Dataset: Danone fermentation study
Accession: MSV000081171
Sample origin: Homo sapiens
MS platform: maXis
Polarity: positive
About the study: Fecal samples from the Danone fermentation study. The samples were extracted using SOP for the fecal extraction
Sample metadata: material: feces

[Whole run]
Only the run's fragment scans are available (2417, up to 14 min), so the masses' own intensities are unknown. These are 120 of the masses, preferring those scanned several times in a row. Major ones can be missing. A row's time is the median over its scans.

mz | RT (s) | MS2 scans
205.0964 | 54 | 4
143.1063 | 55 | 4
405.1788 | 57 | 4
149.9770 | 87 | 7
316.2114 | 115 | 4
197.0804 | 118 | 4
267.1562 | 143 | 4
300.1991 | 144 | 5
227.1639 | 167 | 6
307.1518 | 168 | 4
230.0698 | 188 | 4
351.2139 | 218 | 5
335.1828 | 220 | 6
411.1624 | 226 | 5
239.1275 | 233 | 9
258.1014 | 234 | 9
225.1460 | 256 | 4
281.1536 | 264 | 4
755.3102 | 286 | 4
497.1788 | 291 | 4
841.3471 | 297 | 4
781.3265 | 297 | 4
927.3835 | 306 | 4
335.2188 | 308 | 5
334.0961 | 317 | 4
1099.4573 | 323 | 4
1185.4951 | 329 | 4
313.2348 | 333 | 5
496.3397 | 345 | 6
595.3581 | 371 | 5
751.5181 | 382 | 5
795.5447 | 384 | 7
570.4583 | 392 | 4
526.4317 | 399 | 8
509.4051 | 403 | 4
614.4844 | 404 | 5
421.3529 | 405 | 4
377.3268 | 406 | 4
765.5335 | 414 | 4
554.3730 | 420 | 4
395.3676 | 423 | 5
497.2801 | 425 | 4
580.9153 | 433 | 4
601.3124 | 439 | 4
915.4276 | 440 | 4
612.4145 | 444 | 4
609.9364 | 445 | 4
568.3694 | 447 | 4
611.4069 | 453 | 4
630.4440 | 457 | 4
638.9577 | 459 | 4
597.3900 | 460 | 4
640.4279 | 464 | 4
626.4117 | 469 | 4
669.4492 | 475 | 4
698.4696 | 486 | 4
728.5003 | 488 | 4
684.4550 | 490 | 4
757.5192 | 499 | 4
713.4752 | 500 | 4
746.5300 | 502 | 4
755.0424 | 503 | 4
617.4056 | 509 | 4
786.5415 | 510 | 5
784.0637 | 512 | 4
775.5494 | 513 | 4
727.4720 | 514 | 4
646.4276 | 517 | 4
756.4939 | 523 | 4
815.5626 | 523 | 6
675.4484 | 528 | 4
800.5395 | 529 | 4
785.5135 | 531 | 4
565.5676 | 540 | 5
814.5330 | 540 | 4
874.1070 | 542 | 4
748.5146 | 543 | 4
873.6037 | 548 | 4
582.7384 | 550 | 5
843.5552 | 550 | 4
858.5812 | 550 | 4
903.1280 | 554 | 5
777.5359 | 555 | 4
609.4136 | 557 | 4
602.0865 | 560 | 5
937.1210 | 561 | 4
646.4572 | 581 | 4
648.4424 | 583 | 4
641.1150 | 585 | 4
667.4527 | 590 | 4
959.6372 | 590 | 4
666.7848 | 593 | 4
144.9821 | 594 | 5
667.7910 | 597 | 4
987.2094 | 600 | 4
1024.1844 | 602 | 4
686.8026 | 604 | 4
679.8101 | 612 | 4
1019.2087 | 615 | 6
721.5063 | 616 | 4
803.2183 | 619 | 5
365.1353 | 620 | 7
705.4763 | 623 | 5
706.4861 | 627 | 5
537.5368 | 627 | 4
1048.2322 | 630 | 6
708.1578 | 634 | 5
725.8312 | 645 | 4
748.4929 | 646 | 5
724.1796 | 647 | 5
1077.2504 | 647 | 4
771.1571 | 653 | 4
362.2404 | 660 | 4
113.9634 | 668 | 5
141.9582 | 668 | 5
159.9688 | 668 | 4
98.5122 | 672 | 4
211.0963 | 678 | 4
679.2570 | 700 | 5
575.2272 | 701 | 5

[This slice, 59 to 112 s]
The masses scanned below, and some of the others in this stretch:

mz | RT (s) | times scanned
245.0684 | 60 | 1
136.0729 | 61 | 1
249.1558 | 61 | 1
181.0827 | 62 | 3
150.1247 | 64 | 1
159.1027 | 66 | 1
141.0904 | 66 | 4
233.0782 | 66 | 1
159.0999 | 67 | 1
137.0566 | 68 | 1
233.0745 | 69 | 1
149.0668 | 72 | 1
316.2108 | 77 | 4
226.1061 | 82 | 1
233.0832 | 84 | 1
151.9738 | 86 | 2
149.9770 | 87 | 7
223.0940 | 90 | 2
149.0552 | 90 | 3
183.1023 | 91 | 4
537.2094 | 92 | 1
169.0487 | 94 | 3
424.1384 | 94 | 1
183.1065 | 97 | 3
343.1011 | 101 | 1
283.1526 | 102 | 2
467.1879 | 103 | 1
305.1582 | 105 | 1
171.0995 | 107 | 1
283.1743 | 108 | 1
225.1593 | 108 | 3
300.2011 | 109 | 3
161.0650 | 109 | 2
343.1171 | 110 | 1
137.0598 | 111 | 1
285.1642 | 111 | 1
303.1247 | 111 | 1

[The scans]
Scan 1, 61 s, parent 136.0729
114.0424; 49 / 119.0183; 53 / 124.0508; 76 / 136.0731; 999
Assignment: Best ion formula, uncertain: C6H11NNaO+. This scan alone may not settle the call.

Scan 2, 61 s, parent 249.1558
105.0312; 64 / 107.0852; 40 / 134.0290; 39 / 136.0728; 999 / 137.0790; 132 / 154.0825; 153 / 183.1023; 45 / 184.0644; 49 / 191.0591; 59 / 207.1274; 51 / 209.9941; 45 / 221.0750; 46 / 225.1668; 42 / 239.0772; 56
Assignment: Best ion formula, uncertain: C12H22N2NaO2+. Another ion of the same compound would help confirm this. Estimated probability 0.71.
Peak assignments:
105.0312 C5H6NaO+
107.0852 C8H11+
136.0728 C6H11NNaO+

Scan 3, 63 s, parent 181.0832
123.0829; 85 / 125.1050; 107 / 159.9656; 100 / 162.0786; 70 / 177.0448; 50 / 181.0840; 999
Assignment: Composition C8H14NaO3+; not identified further. Another ion of the same compound would help confirm this.

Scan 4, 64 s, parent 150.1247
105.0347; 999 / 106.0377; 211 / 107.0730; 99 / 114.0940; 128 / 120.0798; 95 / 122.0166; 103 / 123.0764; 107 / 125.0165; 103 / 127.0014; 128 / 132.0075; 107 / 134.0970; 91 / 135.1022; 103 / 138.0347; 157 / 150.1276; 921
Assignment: Fragments with one fitting formula: 135.1022 C6H15O3+. No formula scored well. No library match.

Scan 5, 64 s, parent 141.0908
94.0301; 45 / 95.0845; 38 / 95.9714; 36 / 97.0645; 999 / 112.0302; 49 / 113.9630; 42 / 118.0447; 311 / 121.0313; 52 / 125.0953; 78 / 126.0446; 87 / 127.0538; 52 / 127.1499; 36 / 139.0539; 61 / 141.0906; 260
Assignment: Composition C8H13O2+; not identified further. This scan alone may not settle the call. Estimated probability 0.97.
Peak assignments:
97.0645 C6H9O+ (loss of C2H4O)
141.0906 C8H13O2+ (precursor)

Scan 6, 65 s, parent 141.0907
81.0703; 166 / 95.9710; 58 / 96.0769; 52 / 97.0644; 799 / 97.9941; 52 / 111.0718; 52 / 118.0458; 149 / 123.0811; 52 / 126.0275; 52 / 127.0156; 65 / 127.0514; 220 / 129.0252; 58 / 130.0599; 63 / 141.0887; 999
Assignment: Mass differences fit C2H4O2 to 81.0703. Fragments with one fitting formula: 123.0811 C8H11O+, 81.0703 C6H9+. Ranked ion formulas (unconfirmed): C8H13O2+, score 0.34. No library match.

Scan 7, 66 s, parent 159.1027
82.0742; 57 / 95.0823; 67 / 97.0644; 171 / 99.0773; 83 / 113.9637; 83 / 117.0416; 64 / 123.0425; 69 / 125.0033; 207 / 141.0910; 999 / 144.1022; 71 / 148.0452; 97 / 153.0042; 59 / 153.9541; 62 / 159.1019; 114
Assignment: Mass differences fit H2O to 141.0910. Fragments with one fitting formula: 141.0910 C8H13O2+. No formula scored well. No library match.

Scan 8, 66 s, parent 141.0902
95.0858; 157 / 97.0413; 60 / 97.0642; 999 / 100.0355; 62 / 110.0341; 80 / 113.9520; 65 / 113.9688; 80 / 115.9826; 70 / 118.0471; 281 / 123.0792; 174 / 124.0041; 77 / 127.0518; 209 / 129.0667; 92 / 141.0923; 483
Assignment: Likely formula C8H12O2 ([M+H]+, ion C8H13O2+). Estimated probability 0.74.
Peak assignments:
95.0858 C7H11+ (loss of CH2O2)
97.0642 C6H9O+ (loss of C2H4O)
141.0923 C8H13O2+ (precursor)

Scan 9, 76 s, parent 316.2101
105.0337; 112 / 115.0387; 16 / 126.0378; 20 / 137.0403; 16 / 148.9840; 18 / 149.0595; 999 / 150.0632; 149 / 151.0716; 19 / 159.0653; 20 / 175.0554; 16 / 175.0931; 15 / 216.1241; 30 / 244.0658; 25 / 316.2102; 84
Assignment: Ranked ion formulas (unconfirmed): C16H30NO5+, score 0.12. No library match.

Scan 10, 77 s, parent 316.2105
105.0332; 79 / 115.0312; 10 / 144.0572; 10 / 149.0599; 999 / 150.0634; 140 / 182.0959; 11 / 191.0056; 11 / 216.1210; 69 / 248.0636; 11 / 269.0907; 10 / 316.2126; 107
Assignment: Ranked ion formulas (unconfirmed): C16H30NO5+, score 0.11. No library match.

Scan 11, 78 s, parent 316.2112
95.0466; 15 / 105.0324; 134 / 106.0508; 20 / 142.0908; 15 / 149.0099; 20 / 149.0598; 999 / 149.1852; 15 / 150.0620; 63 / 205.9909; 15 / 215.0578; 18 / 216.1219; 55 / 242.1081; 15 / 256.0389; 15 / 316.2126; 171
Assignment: Ranked ion formulas (unconfirmed): C16H30NO5+, score 0.56. Top candidate: [M+H]+ of C16H29NO5. Under C16H30NO5+: assigned product ions: 216.1219 C10H18NO4+, 149.0598 C9H9O2+, 105.0324 C7H5O+. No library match.

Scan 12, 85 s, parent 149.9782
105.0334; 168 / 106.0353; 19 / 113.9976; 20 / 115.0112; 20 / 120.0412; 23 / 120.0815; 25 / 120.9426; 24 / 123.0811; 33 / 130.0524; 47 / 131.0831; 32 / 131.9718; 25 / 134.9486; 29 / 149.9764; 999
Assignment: No formula scored well. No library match.

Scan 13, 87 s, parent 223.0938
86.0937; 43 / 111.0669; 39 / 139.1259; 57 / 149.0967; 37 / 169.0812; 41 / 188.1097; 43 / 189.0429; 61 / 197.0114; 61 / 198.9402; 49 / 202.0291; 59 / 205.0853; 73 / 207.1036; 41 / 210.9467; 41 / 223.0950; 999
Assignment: Best ion formula, uncertain: C10H16NaO4+. This scan alone may not settle the call.

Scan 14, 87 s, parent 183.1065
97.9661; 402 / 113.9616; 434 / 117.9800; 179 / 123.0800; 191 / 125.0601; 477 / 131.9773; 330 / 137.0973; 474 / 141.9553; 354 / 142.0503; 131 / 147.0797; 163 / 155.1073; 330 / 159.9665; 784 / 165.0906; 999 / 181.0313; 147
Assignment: Reads as inorganic or metal-containing ion. This scan alone may not settle the call. Estimated probability 0.77.

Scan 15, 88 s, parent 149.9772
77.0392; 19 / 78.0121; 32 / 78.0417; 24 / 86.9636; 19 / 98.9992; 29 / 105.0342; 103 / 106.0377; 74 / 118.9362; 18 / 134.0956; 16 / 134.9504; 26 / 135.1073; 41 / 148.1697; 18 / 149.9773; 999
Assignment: No formula scored well. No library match.

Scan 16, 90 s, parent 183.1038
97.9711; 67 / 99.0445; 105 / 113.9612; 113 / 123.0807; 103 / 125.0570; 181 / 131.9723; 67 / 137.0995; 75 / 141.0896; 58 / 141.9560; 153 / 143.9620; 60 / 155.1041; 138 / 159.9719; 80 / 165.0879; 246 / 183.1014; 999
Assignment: Fragments with one fitting formula: 99.0445 C5H7O2+. No formula scored well. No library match.

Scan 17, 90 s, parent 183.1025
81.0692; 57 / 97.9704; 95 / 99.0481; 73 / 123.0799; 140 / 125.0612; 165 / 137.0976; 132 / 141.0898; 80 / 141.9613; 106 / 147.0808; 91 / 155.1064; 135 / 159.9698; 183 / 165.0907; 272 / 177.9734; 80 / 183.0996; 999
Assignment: Mass differences fit H2O to 165.0907, CO to 155.1064, 2 H2O to 147.0808, CH2O2 to 137.0976. Fragments with one fitting formula: 81.0692 C6H9+. No formula scored well. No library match.

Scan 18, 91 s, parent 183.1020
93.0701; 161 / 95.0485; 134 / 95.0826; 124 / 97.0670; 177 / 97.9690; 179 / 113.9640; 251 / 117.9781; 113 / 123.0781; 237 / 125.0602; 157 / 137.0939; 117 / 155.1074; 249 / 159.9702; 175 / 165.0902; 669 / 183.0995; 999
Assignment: Mass differences fit H2O to 165.0902, CO to 155.1074. Fragments with one fitting formula: 155.1074 C9H15O2+, 125.0602 C7H9O2+, 93.0701 C7H9+. No formula scored well. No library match.

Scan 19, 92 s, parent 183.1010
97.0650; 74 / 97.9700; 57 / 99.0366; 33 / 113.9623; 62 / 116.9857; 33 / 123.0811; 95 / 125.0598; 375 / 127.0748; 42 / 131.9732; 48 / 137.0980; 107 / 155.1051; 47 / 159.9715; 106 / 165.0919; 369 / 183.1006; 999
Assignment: Best ion formula, uncertain: C10H15O3+. This scan alone may not settle the call.

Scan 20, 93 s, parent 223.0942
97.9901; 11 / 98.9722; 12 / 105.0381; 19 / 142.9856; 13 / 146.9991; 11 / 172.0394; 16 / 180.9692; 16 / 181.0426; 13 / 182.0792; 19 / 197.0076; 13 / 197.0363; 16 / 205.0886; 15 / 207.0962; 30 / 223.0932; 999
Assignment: Best ion formula, uncertain: C10H16NaO4+. This scan alone may not settle the call.

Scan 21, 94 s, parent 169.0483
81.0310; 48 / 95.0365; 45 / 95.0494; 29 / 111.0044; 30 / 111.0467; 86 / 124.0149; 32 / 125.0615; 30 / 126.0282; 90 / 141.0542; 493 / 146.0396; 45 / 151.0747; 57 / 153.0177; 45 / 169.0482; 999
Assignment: Likely formula C8H8O4 ([M+H]+, ion C8H9O4+). Estimated probability 0.84.
Possible structures for C8H8O4 [M+H]+ (probability):
2,6-Dimethoxyquinone, COC1=CC(=O)C=C(OC)C1=O 0.32
(2-hydroxy-4-methoxyphenyl) formate, COc1ccc(OC=O)c(O)c1 0.04
(4-hydroxy-3-methoxyphenyl) formate, COc1cc(OC=O)ccc1O 0.04
(3-hydroxy-4-methoxyphenyl) formate, COc1ccc(OC=O)cc1O 0.04
3-methoxy-6-methylcyclohex-5-ene-1,2,4-trione, COC1C(=O)C=C(C)C(=O)C1=O 0.04
something else 0.52
Peak assignments:
95.0494 C6H7O+ (loss of C2H2O3)
141.0542 C7H9O3+ (loss of CO)
153.0177 C7H5O4+ (loss of CH4)
169.0482 C8H9O4+ (precursor)

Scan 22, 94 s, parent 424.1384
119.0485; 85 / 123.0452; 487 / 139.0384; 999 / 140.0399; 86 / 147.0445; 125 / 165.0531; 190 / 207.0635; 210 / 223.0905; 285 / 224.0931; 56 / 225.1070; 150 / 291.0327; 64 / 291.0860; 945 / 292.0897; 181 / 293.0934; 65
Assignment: Ranked ion formulas (unconfirmed): C15H26N3O9S+, score 0.20. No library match.

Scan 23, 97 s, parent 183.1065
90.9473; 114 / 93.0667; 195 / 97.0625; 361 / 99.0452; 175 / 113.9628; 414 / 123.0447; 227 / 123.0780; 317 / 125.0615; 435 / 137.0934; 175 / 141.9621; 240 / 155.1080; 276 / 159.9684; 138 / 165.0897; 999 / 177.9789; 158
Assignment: Reads as inorganic or metal-containing ion. This scan alone may not settle the call. Estimated probability 0.77.

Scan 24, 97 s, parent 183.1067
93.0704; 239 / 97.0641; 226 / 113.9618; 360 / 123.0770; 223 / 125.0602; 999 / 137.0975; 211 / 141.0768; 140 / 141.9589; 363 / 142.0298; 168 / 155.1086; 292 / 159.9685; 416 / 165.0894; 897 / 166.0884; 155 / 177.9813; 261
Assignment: Reads as inorganic or metal-containing ion. This scan alone may not settle the call. Estimated probability 0.78.

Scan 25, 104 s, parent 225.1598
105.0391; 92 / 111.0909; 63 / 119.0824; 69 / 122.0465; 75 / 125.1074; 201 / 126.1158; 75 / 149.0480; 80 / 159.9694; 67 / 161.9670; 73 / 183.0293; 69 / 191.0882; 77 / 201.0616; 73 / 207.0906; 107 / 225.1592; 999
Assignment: Best ion formula, uncertain: C12H21N2O2+.

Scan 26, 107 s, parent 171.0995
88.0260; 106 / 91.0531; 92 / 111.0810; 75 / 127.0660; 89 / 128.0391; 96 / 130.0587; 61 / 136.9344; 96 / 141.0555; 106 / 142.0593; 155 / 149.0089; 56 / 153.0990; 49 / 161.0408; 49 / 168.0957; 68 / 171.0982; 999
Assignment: Best ion formula, uncertain: C7H16NaO3+. This scan alone may not settle the call.

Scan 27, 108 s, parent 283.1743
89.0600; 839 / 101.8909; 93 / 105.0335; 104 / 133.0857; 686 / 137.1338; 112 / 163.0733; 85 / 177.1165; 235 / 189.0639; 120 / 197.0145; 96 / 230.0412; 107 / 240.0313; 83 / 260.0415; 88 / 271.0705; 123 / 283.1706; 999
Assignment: Fragments with one fitting formula: 89.0600 C4H9O2+. Possible markers: 89.0600 (polyethylene glycol unit). No formula scored well. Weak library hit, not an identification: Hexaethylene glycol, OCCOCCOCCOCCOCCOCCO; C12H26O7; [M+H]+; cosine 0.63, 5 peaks.

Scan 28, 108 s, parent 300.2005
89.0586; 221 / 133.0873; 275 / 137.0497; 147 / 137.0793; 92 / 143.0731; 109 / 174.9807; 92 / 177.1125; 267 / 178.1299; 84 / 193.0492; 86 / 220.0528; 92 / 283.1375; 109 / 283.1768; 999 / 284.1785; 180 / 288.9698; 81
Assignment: Best ion formula, uncertain: C12H30NO7+. This scan alone may not settle the call.

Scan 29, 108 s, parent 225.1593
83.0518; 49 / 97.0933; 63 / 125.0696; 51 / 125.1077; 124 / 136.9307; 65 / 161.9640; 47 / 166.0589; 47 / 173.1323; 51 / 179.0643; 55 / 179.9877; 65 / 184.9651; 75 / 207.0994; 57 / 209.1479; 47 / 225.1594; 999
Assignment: Best ion formula, uncertain: C12H21N2O2+. This scan alone may not settle the call.

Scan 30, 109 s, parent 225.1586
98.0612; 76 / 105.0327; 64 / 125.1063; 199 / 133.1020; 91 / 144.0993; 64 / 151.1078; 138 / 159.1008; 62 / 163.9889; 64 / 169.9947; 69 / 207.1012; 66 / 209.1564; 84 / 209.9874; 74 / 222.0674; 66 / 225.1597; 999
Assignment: Best ion formula, uncertain: C12H21N2O2+. This scan alone may not settle the call.

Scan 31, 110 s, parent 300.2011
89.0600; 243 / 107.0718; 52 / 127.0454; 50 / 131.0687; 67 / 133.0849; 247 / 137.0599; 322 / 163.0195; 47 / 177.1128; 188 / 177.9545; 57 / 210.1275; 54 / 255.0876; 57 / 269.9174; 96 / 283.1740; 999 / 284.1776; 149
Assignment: Tentatively Hexaethylene glycol, OCCOCCOCCOCCOCCOCCO (C12H26O7, [M+NH4]+). Estimated probability 0.58.
Possible structures for C12H26O7 [M+NH4]+ (probability):
Hexaethylene glycol, OCCOCCOCCOCCOCCOCCO 0.58
something else 0.42
Peak assignments:
89.0600 C4H9O2+
133.0849 C6H13O3+
137.0599 C8H9O2+
283.1740 C12H27O7+ (loss of NH3)

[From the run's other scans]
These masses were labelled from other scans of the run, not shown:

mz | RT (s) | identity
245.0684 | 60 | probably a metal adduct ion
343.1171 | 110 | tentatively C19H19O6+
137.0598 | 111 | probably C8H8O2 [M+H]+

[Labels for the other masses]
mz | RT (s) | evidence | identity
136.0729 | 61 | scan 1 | tentatively C6H11NNaO+
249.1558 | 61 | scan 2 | tentatively C12H22N2NaO2+
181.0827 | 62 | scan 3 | probably C8H14NaO3+
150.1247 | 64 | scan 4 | no label
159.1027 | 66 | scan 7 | no label
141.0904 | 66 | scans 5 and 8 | probably C8H12O2 [M+H]+
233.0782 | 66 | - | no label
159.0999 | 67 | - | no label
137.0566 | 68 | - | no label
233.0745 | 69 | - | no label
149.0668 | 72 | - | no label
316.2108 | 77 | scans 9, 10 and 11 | no label
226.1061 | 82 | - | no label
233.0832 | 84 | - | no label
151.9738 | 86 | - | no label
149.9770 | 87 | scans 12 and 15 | no label
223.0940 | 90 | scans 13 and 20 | tentatively C10H16NaO4+
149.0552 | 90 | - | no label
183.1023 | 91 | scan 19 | tentatively C10H15O3+
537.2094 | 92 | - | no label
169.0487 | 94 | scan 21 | probably C8H8O4 [M+H]+
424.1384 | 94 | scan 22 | no label
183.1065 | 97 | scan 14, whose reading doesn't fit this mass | no label
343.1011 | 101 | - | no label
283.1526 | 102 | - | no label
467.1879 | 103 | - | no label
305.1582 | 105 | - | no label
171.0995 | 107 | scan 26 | tentatively C7H16NaO3+
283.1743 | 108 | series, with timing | probably [M+H]+ of the molecule that gives 300.2011 (tentatively Hexaethylene glycol), usually a lab contaminant
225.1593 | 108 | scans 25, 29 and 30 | tentatively C12H21N2O2+
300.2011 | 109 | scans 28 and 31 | tentatively Hexaethylene glycol, C12H26O7 [M+NH4]+, usually a lab contaminant
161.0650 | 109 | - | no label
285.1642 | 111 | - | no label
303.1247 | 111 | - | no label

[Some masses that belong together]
- At 109 s, 2 masses probably come from one molecule, tentatively Hexaethylene glycol (C12H26O7), usually a lab contaminant: 300.2011 [M+NH4]+ and 283.1743 [M+H]+.